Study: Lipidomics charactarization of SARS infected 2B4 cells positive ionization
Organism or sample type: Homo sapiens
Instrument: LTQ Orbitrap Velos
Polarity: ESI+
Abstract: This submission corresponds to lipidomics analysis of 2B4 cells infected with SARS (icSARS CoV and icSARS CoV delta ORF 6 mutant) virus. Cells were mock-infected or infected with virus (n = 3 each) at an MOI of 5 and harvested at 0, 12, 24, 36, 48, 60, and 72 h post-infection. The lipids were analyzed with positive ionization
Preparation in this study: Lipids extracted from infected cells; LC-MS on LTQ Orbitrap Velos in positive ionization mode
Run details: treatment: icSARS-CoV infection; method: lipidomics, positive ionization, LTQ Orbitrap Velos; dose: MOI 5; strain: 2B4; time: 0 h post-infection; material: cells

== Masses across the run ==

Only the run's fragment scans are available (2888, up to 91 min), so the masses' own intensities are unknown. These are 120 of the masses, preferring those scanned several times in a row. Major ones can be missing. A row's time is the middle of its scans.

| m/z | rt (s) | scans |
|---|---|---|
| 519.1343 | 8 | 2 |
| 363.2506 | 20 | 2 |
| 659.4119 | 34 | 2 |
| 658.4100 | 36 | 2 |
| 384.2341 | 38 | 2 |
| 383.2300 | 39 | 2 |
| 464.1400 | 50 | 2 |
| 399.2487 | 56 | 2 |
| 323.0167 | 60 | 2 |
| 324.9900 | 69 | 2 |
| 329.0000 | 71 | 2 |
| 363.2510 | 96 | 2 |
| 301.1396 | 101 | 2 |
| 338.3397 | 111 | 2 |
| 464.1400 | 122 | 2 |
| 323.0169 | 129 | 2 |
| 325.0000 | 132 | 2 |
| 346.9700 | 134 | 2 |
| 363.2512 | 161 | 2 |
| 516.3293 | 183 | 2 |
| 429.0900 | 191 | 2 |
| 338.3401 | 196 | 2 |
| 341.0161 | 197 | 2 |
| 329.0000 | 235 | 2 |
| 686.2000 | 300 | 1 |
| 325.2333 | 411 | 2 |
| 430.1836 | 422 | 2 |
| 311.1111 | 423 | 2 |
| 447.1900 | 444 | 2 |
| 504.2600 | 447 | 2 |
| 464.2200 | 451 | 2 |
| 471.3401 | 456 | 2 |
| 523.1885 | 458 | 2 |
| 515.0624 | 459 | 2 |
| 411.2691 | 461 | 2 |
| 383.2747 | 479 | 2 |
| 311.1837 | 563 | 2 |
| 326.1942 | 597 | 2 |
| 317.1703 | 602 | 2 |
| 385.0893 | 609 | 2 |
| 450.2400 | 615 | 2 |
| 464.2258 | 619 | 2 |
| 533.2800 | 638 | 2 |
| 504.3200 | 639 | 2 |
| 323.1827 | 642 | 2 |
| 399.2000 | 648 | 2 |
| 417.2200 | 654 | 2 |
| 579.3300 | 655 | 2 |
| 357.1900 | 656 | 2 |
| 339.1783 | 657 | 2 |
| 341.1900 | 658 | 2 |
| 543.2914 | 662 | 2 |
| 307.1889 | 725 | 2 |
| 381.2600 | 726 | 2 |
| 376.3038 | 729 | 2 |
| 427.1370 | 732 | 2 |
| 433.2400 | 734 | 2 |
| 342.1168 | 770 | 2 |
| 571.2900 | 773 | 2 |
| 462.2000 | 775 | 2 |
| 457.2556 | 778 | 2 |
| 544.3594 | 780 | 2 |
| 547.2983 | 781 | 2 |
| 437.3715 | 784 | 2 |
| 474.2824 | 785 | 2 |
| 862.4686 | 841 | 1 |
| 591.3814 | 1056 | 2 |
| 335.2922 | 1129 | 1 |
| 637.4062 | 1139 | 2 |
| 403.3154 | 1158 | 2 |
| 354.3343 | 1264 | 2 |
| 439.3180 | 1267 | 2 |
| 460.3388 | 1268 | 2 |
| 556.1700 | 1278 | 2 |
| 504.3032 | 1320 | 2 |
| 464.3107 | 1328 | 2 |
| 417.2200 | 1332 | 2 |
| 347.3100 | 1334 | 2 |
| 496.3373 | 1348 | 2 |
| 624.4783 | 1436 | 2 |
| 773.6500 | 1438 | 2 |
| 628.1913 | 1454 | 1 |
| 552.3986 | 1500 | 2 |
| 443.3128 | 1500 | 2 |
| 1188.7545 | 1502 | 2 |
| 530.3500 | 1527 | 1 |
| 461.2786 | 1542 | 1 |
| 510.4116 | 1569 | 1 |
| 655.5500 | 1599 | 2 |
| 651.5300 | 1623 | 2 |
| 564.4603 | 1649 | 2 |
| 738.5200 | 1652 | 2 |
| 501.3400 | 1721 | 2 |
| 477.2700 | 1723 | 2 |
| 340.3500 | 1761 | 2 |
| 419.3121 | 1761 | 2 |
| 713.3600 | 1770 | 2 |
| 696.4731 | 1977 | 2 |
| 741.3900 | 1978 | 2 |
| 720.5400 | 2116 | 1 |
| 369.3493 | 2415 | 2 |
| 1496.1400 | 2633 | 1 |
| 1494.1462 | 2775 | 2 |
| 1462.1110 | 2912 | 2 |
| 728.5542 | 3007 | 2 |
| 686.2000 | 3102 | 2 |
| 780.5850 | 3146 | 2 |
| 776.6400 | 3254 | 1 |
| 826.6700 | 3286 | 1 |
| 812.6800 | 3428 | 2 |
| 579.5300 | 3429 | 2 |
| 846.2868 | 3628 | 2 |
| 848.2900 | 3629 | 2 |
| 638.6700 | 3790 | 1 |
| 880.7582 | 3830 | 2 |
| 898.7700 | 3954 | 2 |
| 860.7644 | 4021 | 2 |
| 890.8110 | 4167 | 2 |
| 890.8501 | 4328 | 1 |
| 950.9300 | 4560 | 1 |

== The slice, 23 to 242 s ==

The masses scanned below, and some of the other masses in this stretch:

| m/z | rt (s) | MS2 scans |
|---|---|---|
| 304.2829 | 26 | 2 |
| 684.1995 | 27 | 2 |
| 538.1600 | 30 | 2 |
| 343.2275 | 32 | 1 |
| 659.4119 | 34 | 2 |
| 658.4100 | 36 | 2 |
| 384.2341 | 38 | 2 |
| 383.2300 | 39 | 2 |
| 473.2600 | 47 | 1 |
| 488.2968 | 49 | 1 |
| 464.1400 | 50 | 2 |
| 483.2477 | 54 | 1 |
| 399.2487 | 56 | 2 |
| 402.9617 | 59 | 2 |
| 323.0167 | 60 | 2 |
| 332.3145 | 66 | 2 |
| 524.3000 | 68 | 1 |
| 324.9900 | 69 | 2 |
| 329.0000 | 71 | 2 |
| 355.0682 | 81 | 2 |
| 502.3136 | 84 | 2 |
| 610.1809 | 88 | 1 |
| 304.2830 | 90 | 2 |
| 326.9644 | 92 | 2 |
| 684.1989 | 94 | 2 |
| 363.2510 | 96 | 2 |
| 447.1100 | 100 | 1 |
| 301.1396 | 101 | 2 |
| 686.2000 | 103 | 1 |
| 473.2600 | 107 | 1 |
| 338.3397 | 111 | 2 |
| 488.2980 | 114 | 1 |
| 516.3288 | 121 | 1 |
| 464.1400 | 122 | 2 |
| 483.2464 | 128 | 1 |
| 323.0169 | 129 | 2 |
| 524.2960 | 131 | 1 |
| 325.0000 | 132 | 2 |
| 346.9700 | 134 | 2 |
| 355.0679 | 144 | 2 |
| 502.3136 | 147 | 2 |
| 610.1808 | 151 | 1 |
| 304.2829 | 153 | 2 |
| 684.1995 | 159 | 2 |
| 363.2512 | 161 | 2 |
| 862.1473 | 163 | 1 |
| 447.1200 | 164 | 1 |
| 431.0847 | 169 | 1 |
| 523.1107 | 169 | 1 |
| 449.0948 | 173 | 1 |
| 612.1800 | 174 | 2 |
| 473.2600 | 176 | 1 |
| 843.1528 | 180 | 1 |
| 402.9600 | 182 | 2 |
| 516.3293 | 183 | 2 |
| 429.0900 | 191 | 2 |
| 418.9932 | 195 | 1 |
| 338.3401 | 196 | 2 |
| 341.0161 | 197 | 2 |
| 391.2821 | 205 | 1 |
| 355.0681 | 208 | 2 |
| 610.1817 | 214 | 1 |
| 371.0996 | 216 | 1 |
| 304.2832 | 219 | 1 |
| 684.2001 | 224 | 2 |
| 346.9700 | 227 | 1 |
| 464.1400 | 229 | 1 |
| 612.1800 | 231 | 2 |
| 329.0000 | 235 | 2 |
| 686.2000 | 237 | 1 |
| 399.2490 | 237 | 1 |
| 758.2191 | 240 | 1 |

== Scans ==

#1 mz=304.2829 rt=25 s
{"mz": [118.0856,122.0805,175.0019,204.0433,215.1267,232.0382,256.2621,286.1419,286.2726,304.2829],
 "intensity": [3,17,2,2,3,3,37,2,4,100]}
[M+H]+ of C17H37NO3; a weak lead is N,N-bis(2-hydroxyethyl)tridecan-1-amine oxide, CCCCCCCCCCCCC[N+]([O-])(CCO)CCO or something close to it. Likely class: Organonitrogen compounds.
Peak formulas, by exact mass: m/z 118.0856 C5H12NO2+; m/z 122.0805 C4H12NO3+; m/z 256.2621 C16H34NO+ loss of CH4O2; m/z 286.2726 C17H36NO2+ loss of H2O; m/z 304.2829 C17H38NO3+ precursor

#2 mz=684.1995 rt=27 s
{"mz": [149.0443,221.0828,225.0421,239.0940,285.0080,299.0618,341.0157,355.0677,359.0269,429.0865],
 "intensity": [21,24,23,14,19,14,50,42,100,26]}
Likely siloxane background ion.

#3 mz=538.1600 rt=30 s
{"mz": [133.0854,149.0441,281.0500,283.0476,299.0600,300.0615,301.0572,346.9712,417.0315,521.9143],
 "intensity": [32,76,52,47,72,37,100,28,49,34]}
Fragments with one fitting formula: 133.0854 C6H13O3+. No formula scored well. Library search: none.

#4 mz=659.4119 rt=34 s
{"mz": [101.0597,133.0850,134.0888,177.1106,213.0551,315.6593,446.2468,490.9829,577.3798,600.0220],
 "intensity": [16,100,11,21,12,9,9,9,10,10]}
Fragments with one fitting formula: 133.0850 C6H13O3+, 101.0597 C5H9O2+. No formula scored well. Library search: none.

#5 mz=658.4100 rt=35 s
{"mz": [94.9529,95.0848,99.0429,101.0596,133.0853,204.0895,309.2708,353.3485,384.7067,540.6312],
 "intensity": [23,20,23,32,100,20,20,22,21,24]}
Fragments with one fitting formula: 133.0853 C6H13O3+, 101.0596 C5H9O2+, 95.0848 C7H11+. No formula scored well. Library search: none.

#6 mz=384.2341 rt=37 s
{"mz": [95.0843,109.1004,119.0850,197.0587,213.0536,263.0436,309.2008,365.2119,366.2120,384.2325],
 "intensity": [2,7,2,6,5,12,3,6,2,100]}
Fragments with one fitting formula: 119.0850 C9H11+, 109.1004 C8H13+. No formula scored well. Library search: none.

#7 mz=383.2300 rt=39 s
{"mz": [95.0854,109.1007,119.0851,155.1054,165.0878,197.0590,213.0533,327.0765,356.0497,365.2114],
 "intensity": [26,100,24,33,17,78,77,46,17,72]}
Fragments with one fitting formula: 119.0851 C9H11+, 109.1007 C8H13+, 95.0854 C7H11+. Formula candidates: C23H31N2O3+ 0.29. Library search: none.

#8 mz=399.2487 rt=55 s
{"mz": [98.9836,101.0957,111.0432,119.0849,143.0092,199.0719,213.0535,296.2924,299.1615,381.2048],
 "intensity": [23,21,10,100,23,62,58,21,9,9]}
[M+H]+ of C18H39O7P; best candidate, uncertain: Tri(butoxyethyl)phosphate, CCCCOCCOP(=O)(OCCOCCCC)OCCOCCCC. Likely class: Organic phosphoric acids and derivatives.
Peak formulas, by exact mass: m/z 98.9836 H4O4P+; m/z 101.0957 C6H13O+; m/z 111.0432 C6H7O2+; m/z 119.0849 C9H11+; m/z 143.0092 C2H8O5P+; m/z 199.0719 C6H16O5P+
Ranked candidates for C18H39O7P [M+H]+: Tri(butoxyethyl)phosphate, CCCCOCCOP(=O)(OCCOCCCC)OCCOCCCC 0.61; tris[1-(2-methylpropoxy)ethyl] phosphate, CC(C)COC(C)OP(=O)(OC(C)OCC(C)C)OC(C)OCC(C)C 0.05; tris[2-(2-methylpropoxy)ethyl] phosphate, CC(C)COCCOP(=O)(OCCOCC(C)C)OCCOCC(C)C 0.03; something else 0.31

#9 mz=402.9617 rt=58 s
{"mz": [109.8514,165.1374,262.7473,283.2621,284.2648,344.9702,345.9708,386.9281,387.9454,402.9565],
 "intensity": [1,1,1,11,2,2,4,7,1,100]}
Likely inorganic or metal-containing ion. This scan alone may not settle the call.

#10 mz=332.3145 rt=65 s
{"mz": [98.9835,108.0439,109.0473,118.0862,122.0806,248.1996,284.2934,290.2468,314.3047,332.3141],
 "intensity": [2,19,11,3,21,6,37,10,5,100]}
Losses from the precursor: H2O to 314.3047. Formula candidates: C19H42NO3+ 0.89. The first would be C19H41NO3 as [M+H]+. Assuming C19H42NO3+: fragments: 314.3047 C19H40NO2+, 284.2934 C18H38NO+, 122.0806 C4H12NO3+, 118.0862 C5H12NO2+. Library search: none.

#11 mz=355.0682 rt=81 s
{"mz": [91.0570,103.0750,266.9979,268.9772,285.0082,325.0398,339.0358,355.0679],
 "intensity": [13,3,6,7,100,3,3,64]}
Likely siloxane background ion.

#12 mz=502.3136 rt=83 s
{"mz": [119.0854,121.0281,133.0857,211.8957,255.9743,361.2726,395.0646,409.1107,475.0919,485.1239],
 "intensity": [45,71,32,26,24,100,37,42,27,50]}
Best ion formula, uncertain: C29H44NO6+.
Peak formulas, by exact mass: m/z 119.0854 C9H11+; m/z 121.0281 C7H5O2+; m/z 361.2726 C23H37O3+

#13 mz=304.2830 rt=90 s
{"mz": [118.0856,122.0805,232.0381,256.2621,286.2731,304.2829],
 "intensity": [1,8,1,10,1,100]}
[M+H]+ of C17H37NO3; a weak lead is N,N-bis(2-hydroxyethyl)tridecan-1-amine oxide, CCCCCCCCCCCCC[N+]([O-])(CCO)CCO or something close to it. Likely class: Organonitrogen compounds.
Peak formulas, by exact mass: m/z 118.0856 C5H12NO2+; m/z 122.0805 C4H12NO3+; m/z 256.2621 C16H34NO+ loss of CH4O2; m/z 286.2731 C17H36NO2+ loss of H2O; m/z 304.2829 C17H38NO3+ precursor
Ranked candidates for C17H37NO3 [M+H]+: N,N-bis(2-hydroxyethyl)tridecan-1-amine oxide, CCCCCCCCCCCCC[N+]([O-])(CCO)CCO 0.39; something else 0.61

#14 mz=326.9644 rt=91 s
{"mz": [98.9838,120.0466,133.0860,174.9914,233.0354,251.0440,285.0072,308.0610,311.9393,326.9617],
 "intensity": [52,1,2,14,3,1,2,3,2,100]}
Formula candidates: C8H9O10P2+ 0.11. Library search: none.

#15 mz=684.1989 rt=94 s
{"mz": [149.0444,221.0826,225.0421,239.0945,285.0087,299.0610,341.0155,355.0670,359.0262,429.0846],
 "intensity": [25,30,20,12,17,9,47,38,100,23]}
Likely siloxane background ion.

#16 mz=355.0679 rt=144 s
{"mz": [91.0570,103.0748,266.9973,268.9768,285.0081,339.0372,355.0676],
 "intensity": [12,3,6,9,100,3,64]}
Likely siloxane background ion.

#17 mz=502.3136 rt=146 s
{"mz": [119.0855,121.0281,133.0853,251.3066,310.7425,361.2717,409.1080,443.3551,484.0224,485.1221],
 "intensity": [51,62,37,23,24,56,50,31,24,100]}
Best ion formula, uncertain: C29H44NO6+. This scan alone may not settle the call.

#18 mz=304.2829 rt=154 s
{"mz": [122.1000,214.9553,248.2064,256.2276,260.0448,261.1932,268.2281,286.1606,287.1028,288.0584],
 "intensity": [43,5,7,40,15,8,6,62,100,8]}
Ion formula C17H38NO3+; adduct and structure open. This scan alone may not settle the call. Much of the strong signal is not assigned to this ion.

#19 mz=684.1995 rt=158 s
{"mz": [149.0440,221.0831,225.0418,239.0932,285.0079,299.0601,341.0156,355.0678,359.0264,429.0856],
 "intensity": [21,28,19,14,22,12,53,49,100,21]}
Likely siloxane background ion.

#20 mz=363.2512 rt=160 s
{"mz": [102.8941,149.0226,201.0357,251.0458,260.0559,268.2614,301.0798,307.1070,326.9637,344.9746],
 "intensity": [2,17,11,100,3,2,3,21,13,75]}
Best ion formula, uncertain: C22H35O4+. Much of the strong signal is not assigned to this ion.

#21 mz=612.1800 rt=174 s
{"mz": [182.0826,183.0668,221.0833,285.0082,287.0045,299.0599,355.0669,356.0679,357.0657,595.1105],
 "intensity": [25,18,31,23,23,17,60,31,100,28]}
Likely siloxane background ion. This scan alone may not settle the call.

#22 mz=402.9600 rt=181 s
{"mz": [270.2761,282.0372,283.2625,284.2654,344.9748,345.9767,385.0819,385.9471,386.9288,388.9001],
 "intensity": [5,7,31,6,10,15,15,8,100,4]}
Likely inorganic or metal-containing ion. This scan alone may not settle the call.

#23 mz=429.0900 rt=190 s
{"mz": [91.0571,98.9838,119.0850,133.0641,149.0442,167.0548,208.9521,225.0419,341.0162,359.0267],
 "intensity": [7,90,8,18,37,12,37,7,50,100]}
Likely siloxane background ion.

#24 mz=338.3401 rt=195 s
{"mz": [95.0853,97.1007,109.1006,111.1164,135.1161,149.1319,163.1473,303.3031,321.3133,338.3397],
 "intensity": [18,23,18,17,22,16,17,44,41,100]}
C22H44NO+; most likely C22H43NO as [M+H]+. No structure assigned. Likely class: Fatty Acyls.
Peak formulas, by exact mass: m/z 95.0853 C7H11+; m/z 97.1007 C7H13+; m/z 109.1006 C8H13+; m/z 111.1164 C8H15+; m/z 135.1161 C10H15+; m/z 149.1319 C11H17+; m/z 163.1473 C12H19+; m/z 303.3031 C22H39+ loss of H2O + NH3; m/z 321.3133 C22H41O+ loss of NH3; m/z 338.3397 C22H44NO+ precursor

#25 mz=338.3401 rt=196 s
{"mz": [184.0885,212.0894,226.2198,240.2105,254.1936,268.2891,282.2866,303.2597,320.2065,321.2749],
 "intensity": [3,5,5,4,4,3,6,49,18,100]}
Ion formula C22H44NO+; adduct and structure open. This scan alone may not settle the call. Much of the strong signal is not assigned to this ion.

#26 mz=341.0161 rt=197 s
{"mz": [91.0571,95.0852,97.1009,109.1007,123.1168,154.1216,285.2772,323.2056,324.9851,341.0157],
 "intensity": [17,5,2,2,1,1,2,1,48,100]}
Fragments with one fitting formula: 95.0852 C7H11+. Formula candidates: C14H14ClN2O2S2+ 0.38. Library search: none.

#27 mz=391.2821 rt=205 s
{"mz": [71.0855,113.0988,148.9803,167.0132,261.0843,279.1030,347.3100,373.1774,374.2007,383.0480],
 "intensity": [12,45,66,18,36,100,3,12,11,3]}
Best ion formula, uncertain: C24H39O4+. This scan alone may not settle the call. Much of the strong signal is not assigned to this ion.

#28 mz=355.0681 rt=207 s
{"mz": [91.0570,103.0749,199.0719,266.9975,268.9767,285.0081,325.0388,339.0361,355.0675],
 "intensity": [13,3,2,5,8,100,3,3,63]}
Likely siloxane background ion.

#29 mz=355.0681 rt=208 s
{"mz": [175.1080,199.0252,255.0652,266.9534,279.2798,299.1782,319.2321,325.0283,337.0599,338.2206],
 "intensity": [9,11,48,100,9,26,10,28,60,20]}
Likely siloxane background ion. This scan alone may not settle the call.

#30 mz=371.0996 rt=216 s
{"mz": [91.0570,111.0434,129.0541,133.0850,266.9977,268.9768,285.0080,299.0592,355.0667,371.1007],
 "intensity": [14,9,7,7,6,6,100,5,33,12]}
Fragments with one fitting formula: 133.0850 C6H13O3+, 129.0541 C6H9O3+, 111.0434 C6H7O2+. No formula scored well. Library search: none.

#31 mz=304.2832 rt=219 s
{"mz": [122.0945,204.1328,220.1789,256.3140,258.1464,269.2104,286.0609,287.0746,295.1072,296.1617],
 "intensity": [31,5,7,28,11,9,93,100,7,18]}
Best ion formula, uncertain: C17H38NO3+. This scan alone may not settle the call. Much of the strong signal is not assigned to this ion.

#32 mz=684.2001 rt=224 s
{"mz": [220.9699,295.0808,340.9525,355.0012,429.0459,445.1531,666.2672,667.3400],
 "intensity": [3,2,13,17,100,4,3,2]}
Likely siloxane background ion. This scan alone may not settle the call.

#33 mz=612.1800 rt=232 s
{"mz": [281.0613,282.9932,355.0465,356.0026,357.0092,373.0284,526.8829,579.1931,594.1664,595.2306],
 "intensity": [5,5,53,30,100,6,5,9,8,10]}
Likely siloxane background ion. This scan alone may not settle the call.

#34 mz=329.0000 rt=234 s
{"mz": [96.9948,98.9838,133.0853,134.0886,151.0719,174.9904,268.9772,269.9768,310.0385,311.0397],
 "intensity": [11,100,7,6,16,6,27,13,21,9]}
Best ion formula, uncertain: C10H14KN2O4S2+.
Peak formulas, by exact mass: m/z 96.9948 CH5O3S+; m/z 98.9838 C2H4KO2+; m/z 133.0853 C6H13O3+; m/z 174.9904 C6H4KN2O2+; m/z 269.9768 C9H11KO3S2+•
Ranked candidates for C10H14N2O4S2 [M+K]+: sultiame, NS(=O)(=O)c1ccc(N2CCCCS2(=O)=O)cc1 0.41; something else 0.59

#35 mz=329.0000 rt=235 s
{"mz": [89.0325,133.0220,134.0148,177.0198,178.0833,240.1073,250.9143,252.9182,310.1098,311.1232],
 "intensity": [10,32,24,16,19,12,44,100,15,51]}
Best ion formula, uncertain: C10H14KN2O4S2+. This scan alone may not settle the call. Much of the strong signal is not assigned to this ion.

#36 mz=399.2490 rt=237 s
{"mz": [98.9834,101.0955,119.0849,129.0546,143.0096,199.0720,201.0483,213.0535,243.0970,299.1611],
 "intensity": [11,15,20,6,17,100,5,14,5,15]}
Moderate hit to Tri(butoxyethyl)phosphate, CCCCOCCOP(=O)(OCCOCCCC)OCCOCCCC; C18H39O7P as [M+H]+. The formula is firmer than the structure. Belongs to Organic acids and derivatives / Organic phosphoric acids and derivatives.
Peak formulas, by exact mass: m/z 98.9834 H4O4P+; m/z 101.0955 C6H13O+; m/z 143.0096 C2H8O5P+; m/z 199.0720 C6H16O5P+; m/z 243.0970 C8H20O6P+; m/z 299.1611 C12H28O6P+

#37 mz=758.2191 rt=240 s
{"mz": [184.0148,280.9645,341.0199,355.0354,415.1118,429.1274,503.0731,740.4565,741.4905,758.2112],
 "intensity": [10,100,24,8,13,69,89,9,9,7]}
Likely siloxane background ion. This scan alone may not settle the call.

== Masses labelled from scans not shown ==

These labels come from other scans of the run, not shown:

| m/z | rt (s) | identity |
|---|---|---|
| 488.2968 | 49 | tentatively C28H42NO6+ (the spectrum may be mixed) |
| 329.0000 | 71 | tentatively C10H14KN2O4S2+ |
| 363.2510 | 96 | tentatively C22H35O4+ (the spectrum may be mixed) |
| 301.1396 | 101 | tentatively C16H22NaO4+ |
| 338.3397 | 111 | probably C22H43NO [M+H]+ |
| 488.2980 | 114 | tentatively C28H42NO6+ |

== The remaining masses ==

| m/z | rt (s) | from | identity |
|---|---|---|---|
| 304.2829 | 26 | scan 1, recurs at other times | tentatively N,N-bis(2-hydroxyethyl)tridecan-1-amine oxide or an isomer, C17H37NO3 [M+H]+, usually a lab contaminant (perhaps background, or a peak's tail) |
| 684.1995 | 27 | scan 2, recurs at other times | probably a siloxane background ion (perhaps background, or a peak's tail) |
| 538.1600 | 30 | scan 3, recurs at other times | unassigned (perhaps background, or a peak's tail) |
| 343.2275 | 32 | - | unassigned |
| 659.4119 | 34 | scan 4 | unassigned |
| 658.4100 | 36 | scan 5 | unassigned |
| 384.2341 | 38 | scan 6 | unassigned |
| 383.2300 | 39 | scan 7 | unassigned |
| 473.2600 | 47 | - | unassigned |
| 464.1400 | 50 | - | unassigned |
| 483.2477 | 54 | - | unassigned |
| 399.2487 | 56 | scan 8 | tentatively Tri(butoxyethyl)phosphate, C18H39O7P [M+H]+, usually a lab contaminant |
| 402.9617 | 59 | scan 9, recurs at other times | probably an inorganic or metal-containing ion (perhaps background, or a peak's tail) |
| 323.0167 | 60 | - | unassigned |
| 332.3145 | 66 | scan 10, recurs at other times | unassigned (perhaps background, or a peak's tail) |
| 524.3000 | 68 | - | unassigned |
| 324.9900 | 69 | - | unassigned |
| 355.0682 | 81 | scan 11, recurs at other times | probably a siloxane background ion (perhaps background, or a peak's tail) |
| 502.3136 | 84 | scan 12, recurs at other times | tentatively C29H44NO6+ (perhaps background, or a peak's tail) |
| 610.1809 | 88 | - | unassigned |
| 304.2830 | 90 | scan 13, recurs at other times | tentatively N,N-bis(2-hydroxyethyl)tridecan-1-amine oxide or an isomer, C17H37NO3 [M+H]+, usually a lab contaminant (perhaps background, or a peak's tail) |
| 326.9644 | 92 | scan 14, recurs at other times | unassigned (perhaps background, or a peak's tail) |
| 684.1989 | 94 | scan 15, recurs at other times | probably a siloxane background ion (perhaps background, or a peak's tail) |
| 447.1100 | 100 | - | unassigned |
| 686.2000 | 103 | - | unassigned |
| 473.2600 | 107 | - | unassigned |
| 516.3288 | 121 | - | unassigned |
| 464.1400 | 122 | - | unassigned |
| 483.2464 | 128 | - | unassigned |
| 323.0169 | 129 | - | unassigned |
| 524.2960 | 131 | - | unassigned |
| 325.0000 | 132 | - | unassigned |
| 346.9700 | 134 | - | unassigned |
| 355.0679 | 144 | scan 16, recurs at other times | probably a siloxane background ion (perhaps background, or a peak's tail) |
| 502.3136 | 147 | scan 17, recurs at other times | tentatively C29H44NO6+ (perhaps background, or a peak's tail) |
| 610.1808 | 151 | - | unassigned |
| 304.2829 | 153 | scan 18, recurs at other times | probably C17H38NO3+ (the spectrum may be mixed) (perhaps background, or a peak's tail) |
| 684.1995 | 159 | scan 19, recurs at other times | probably a siloxane background ion (perhaps background, or a peak's tail) |
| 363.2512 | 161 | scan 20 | tentatively C22H35O4+ (the spectrum may be mixed) |
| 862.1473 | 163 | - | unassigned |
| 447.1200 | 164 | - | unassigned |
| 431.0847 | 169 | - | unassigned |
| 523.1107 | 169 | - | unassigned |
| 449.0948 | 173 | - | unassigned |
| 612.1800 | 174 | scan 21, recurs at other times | probably a siloxane background ion (perhaps background, or a peak's tail) |
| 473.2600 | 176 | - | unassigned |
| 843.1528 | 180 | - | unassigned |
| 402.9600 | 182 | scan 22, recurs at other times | probably an inorganic or metal-containing ion (perhaps background, or a peak's tail) |
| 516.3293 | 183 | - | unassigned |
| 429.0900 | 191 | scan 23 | probably a siloxane background ion |
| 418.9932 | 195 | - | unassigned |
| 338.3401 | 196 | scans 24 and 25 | probably C22H43NO [M+H]+ |
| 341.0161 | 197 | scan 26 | unassigned |
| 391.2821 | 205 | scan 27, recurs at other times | tentatively C24H39O4+ (the spectrum may be mixed) (perhaps background, or a peak's tail) |
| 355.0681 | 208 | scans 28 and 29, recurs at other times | probably a siloxane background ion (perhaps background, or a peak's tail) |
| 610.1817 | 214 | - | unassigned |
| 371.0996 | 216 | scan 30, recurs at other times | unassigned (perhaps background, or a peak's tail) |
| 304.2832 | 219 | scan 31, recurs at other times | tentatively C17H38NO3+ (the spectrum may be mixed) (perhaps background, or a peak's tail) |
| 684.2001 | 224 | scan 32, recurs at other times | probably a siloxane background ion (perhaps background, or a peak's tail) |
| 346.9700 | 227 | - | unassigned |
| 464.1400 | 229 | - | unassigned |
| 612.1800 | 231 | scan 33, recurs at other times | probably a siloxane background ion (perhaps background, or a peak's tail) |
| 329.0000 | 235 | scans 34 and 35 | tentatively C10H14KN2O4S2+ |
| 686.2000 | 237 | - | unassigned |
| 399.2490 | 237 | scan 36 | tentatively Tri(butoxyethyl)phosphate or an isomer, C18H39O7P [M+H]+, usually a lab contaminant |
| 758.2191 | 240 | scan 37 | probably a siloxane background ion |